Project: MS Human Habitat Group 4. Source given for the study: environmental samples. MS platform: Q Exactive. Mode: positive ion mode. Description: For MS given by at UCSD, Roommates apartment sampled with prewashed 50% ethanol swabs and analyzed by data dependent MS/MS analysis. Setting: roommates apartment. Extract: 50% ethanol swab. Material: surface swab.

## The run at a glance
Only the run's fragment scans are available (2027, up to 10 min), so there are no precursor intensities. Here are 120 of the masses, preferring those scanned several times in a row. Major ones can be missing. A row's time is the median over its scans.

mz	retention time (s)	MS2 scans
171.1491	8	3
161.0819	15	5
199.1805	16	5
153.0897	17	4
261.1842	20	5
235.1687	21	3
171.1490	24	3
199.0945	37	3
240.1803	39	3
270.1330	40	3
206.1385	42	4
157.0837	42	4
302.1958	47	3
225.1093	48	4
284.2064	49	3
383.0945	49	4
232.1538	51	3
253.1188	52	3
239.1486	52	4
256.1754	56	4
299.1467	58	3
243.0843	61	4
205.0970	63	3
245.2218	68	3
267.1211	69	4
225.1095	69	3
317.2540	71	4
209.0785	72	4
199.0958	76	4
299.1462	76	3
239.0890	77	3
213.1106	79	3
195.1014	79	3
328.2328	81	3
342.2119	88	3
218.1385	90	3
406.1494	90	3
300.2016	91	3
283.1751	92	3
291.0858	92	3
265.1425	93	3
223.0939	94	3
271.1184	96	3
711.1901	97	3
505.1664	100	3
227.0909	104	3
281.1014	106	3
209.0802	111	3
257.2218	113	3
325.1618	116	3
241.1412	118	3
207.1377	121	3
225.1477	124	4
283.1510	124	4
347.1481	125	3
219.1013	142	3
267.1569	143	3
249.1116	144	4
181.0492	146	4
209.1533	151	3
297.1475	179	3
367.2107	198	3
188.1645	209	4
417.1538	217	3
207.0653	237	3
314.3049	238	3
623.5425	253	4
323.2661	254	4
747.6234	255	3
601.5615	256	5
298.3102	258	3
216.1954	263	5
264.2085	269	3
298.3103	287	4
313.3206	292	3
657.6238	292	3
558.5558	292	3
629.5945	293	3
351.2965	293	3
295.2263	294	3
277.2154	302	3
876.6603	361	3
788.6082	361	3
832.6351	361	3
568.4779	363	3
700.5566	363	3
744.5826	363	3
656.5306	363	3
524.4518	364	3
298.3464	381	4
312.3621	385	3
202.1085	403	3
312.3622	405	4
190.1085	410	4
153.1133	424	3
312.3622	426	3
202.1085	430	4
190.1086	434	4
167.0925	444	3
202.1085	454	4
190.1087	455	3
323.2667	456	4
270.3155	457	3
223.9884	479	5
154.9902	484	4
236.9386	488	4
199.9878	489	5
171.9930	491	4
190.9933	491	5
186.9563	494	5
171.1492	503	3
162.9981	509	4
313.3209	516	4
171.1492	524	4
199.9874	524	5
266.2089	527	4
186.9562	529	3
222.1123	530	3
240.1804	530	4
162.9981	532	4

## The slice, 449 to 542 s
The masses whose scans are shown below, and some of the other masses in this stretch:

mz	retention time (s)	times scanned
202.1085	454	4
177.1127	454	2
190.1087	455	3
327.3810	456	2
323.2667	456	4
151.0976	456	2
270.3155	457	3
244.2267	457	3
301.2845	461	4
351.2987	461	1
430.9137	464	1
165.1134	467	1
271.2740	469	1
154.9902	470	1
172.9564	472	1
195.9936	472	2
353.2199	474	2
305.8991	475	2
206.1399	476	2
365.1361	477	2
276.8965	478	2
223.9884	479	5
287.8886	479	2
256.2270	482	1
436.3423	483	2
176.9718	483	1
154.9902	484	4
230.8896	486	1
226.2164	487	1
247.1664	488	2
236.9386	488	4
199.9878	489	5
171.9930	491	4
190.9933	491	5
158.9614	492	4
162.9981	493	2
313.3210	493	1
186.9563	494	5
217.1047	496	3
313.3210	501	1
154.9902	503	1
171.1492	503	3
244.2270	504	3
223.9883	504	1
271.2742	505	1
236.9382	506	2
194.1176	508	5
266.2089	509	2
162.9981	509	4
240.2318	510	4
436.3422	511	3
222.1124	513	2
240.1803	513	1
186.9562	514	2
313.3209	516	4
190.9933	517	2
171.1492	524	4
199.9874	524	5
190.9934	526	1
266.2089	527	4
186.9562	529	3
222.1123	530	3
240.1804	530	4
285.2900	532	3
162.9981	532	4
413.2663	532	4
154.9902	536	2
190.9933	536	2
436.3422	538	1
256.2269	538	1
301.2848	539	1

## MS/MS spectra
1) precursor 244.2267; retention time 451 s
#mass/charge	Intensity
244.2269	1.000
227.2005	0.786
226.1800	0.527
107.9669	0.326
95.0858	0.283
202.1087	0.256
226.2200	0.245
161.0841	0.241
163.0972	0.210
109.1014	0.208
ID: The ion is C14H30NO2+.

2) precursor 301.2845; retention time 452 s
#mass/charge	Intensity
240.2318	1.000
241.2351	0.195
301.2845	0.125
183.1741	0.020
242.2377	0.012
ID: Likely lauramidopropyl dimethylamine oxide, CCCCCCCCCCCC(=O)NCCC[N+](C)(C)[O-] or a close isomer (C17H36N2O2, [M+H]+). Class: Fatty Acyls.
Peak formulas, by exact mass:
- m/z 240.2318 C15H30NO+ loss of C2H7NO
- m/z 301.2845 C17H37N2O2+ precursor

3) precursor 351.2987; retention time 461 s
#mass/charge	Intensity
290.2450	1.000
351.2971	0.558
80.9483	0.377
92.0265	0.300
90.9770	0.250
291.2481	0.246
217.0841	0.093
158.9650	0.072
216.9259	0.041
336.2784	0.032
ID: Best ion formula, uncertain: C19H40N2NaO2+. Another ion of the same compound would help confirm this.

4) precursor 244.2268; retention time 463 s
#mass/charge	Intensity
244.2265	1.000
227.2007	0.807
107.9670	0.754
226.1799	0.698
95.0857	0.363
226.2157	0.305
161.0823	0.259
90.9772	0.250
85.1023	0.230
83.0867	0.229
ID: Likely N-lauroylethanolamine, CCCCCCCCCCCC(=O)NCCO or a close isomer (C14H29NO2, [M+H]+).

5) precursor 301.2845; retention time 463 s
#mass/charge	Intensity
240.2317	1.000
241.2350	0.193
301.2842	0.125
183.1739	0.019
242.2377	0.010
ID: Likely lauramidopropyl dimethylamine oxide, CCCCCCCCCCCC(=O)NCCC[N+](C)(C)[O-] or a close isomer (C17H36N2O2, [M+H]+). Class: Fatty Acyls.
Peak formulas, by exact mass:
- m/z 240.2317 C15H30NO+ loss of C2H7NO
- m/z 301.2842 C17H37N2O2+ precursor

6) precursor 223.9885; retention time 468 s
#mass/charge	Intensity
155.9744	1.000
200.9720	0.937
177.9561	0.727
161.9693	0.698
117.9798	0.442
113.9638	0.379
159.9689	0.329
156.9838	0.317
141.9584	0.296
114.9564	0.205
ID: Reads as inorganic or metal-containing ion.

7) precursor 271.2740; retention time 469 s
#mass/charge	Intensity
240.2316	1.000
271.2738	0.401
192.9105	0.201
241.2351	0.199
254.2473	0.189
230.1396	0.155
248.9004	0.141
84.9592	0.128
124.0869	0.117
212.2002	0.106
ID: [M+H]+ of C16H34N2O; a weak lead is putrescine-C12:0, CCCCCCCCCCCC(=O)NCCCCN or something close to it.
Peak formulas, by exact mass:
- m/z 212.2002 C13H26NO+ loss of C3H9N
- m/z 240.2316 C15H30NO+ loss of CH5N
- m/z 254.2473 C16H32NO+ loss of NH3
- m/z 271.2738 C16H35N2O+ precursor

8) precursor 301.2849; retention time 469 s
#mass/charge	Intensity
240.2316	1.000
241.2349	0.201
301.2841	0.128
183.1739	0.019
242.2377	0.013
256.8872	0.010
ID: Likely lauramidopropyl dimethylamine oxide, CCCCCCCCCCCC(=O)NCCC[N+](C)(C)[O-] or a close isomer (C17H36N2O2, [M+H]+). Class: Fatty Acyls.
Peak formulas, by exact mass:
- m/z 240.2316 C15H30NO+ loss of C2H7NO
- m/z 301.2841 C17H37N2O2+ precursor

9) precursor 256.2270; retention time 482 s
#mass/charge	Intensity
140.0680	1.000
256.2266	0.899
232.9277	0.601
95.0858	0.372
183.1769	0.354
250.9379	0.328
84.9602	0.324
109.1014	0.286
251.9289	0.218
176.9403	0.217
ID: The ion is C15H30NO2+. A better scan would help confirm this. Some main peaks are unassigned, so the spectrum may be mixed.

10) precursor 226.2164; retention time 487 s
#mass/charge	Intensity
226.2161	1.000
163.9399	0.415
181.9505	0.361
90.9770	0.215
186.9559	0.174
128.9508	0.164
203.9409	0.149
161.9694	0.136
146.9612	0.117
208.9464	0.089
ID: Best ion formula, uncertain: C14H28NO+. The call may need more than this one scan. Some main peaks are unassigned, so the spectrum may be mixed.

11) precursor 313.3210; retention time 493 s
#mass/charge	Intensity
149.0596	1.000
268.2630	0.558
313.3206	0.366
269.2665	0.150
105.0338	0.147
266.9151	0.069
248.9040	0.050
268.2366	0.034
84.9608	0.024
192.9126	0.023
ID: Best ion formula, uncertain: C19H41N2O+. Some main peaks are unassigned, so the spectrum may be mixed.

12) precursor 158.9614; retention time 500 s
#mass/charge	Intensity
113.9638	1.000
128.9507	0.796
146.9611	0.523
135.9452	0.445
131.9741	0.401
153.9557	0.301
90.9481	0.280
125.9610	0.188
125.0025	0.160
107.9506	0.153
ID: Reads as salt cluster ion.

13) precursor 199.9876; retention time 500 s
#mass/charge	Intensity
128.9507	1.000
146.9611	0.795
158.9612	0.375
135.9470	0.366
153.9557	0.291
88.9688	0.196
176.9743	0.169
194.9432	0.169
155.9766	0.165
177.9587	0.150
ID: Reads as inorganic or metal-containing ion.

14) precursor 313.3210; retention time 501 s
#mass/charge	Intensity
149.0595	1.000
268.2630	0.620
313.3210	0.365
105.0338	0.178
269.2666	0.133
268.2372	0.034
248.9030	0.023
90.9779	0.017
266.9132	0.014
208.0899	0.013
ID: Best ion formula, uncertain: C19H41N2O+.

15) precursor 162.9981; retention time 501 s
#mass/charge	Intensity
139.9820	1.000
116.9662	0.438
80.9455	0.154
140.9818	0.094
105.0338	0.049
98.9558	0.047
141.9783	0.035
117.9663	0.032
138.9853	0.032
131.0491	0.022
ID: Reads as inorganic or metal-containing ion.

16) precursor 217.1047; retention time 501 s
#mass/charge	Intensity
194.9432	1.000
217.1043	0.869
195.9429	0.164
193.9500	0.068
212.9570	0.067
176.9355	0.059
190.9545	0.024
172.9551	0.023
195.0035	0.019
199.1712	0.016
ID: Reads as inorganic or metal-containing ion.

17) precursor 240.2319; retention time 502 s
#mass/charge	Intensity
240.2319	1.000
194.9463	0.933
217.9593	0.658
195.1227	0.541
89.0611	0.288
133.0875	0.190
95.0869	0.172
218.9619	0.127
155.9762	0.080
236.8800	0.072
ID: Best ion formula, uncertain: C15H30NO+. The call may need more than this one scan. Some main peaks are unassigned, so the spectrum may be mixed.

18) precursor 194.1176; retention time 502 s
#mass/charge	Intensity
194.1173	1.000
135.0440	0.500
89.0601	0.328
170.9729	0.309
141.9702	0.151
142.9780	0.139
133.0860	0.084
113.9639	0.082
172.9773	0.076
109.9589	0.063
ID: The ion is C11H16NO2+.

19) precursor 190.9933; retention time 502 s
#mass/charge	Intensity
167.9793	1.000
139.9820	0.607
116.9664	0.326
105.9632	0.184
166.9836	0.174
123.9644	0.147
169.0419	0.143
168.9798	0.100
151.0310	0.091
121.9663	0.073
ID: Reads as inorganic or metal-containing ion.

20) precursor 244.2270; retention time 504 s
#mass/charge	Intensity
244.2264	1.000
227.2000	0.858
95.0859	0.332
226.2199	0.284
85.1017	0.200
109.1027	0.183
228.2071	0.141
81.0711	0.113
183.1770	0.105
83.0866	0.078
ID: Precursor loses NH3 to 227.2000. Fragments with one fitting formula: 85.1017 C6H13+.

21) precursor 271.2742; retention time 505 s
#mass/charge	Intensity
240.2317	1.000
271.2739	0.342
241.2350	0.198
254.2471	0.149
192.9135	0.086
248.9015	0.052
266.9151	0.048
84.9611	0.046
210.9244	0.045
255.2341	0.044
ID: Best ion formula, uncertain: C16H35N2O+. The call may need more than this one scan.
Structure candidates for C16H34N2O [M+H]+, most likely first:
- N-(3-aminopropyl)-N-methyldodecanamide, CCCCCCCCCCCC(=O)N(C)CCCN 0.11
- N-[3-(methylamino)propyl]dodecanamide, CCCCCCCCCCCC(=O)NCCCNC 0.07
- something else 0.82
Peak formulas, by exact mass:
- m/z 240.2317 C15H30NO+ loss of CH5N
- m/z 254.2471 C16H32NO+ loss of NH3
- m/z 271.2739 C16H35N2O+ precursor

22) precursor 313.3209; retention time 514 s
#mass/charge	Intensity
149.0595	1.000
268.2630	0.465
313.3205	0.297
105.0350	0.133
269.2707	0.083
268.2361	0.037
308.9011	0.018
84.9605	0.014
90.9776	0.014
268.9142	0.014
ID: Best ion formula, uncertain: C19H41N2O+. Some main peaks are unassigned, so the spectrum may be mixed.

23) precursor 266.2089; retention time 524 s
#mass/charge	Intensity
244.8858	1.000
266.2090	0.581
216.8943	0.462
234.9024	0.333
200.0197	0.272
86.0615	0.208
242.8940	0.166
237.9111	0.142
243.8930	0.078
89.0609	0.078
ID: The ion is C14H29NNaO2+. Another ion of the same compound would help confirm this. Some main peaks are unassigned, so the spectrum may be mixed.

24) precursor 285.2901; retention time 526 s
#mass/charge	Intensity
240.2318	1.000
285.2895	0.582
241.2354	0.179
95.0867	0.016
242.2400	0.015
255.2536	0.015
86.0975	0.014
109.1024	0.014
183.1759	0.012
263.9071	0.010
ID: Best ion formula, uncertain: C17H37N2O+. A better scan would help confirm this.
Structure candidates for C17H36N2O [M+H]+, most likely first:
- N-[2-(dimethylamino)ethyl]tridecanamide, CCCCCCCCCCCCC(=O)NCCN(C)C 0.13
- N-[3-(Dimethylamino)propyl]dodecanamide, CCCCCCCCCCCC(=O)NCCCN(C)C 0.07
- N-[3-(ethylamino)propyl]dodecanamide, CCCCCCCCCCCC(=O)NCCCNCC 0.03
- something else 0.77
Peak formulas, by exact mass:
- m/z 240.2318 C15H30NO+ loss of C2H7N
- m/z 285.2895 C17H37N2O+ precursor

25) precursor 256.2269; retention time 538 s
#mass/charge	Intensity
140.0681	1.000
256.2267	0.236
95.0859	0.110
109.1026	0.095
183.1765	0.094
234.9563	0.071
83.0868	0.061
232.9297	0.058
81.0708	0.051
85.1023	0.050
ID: Best ion formula, uncertain: C15H30NO2+. The call may need more than this one scan. Some main peaks are unassigned, so the spectrum may be mixed.

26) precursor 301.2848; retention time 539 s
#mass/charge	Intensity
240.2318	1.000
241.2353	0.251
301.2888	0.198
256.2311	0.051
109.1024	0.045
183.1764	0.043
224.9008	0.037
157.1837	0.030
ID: Best ion formula, uncertain: C17H37N2O2+. The call may need more than this one scan.
Structure candidates for C17H36N2O2 [M+H]+, most likely first:
- lauramidopropyl dimethylamine oxide, CCCCCCCCCCCC(=O)NCCC[N+](C)(C)[O-] 0.13
- something else 0.87
Peak formulas, by exact mass:
- m/z 240.2318 C15H30NO+ loss of C2H7NO

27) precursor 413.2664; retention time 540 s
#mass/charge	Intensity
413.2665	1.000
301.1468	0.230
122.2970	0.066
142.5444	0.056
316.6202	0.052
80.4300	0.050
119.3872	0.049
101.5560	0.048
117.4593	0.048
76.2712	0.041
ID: The ion is C24H38NaO4+. A better scan would help confirm this.

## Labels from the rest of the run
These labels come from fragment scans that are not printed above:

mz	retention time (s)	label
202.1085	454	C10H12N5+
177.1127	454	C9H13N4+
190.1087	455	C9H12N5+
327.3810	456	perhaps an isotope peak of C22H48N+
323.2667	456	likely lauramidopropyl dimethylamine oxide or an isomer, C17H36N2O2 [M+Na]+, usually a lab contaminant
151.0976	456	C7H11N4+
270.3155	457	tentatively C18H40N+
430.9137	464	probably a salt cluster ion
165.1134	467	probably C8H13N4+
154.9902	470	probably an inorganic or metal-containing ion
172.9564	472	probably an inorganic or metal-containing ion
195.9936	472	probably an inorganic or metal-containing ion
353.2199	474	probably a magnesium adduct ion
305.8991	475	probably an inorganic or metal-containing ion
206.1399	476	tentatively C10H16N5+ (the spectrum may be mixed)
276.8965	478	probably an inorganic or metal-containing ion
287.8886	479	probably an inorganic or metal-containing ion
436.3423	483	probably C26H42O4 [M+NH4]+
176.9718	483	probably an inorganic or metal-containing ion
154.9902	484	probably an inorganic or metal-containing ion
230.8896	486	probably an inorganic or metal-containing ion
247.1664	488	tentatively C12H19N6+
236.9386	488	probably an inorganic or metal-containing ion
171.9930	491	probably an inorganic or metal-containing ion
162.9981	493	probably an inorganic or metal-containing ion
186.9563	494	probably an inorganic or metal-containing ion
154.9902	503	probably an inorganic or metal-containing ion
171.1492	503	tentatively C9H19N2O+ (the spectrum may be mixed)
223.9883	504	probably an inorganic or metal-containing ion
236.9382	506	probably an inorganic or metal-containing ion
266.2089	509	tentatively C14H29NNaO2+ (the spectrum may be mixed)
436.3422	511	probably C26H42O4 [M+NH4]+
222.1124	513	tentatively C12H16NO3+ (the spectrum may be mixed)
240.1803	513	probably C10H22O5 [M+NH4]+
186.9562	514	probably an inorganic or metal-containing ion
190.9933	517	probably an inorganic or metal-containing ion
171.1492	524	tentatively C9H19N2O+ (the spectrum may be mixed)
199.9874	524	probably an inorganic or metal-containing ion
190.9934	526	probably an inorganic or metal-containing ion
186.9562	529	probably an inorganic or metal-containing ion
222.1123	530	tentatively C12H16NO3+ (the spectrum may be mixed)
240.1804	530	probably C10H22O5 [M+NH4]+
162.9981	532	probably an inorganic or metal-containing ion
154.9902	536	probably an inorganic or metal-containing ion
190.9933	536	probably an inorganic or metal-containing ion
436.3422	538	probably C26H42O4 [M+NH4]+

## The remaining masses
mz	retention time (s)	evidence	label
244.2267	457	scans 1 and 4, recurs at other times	likely N-lauroylethanolamine or an isomer, C14H29NO2 [M+H]+ (perhaps background, or a peak's tail)
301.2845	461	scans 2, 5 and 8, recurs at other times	likely lauramidopropyl dimethylamine oxide or an isomer, C17H36N2O2 [M+H]+, usually a lab contaminant (perhaps background, or a peak's tail)
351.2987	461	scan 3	tentatively C19H40N2NaO2+
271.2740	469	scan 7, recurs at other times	tentatively putrescine-C12:0 or an isomer, C16H34N2O [M+H]+ (perhaps background, or a peak's tail)
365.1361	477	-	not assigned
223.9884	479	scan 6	probably an inorganic or metal-containing ion
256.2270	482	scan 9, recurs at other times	probably C15H30NO2+ (the spectrum may be mixed) (perhaps background, or a peak's tail)
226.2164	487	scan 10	tentatively C14H28NO+ (the spectrum may be mixed)
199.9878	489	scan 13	probably an inorganic or metal-containing ion
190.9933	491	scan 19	probably an inorganic or metal-containing ion
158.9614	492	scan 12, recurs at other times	probably a salt cluster ion (perhaps background, or a peak's tail)
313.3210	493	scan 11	tentatively C19H41N2O+ (the spectrum may be mixed)
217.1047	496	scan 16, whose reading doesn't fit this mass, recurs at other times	not assigned (perhaps background, or a peak's tail)
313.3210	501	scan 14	tentatively C19H41N2O+
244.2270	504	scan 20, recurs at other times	not assigned (perhaps background, or a peak's tail)
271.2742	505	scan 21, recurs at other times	tentatively C16H35N2O+ (perhaps background, or a peak's tail)
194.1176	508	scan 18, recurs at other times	probably C11H16NO2+ (perhaps background, or a peak's tail)
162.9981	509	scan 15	probably an inorganic or metal-containing ion
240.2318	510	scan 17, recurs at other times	tentatively C15H30NO+ (the spectrum may be mixed) (perhaps background, or a peak's tail)
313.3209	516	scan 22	tentatively C19H41N2O+ (the spectrum may be mixed)
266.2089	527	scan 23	probably C14H29NNaO2+ (the spectrum may be mixed)
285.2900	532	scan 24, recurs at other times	tentatively C17H37N2O+ (perhaps background, or a peak's tail)
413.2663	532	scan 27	probably C24H38NaO4+
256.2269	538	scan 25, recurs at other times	tentatively C15H30NO2+ (the spectrum may be mixed) (perhaps background, or a peak's tail)
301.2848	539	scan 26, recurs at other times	tentatively C17H37N2O2+ (perhaps background, or a peak's tail)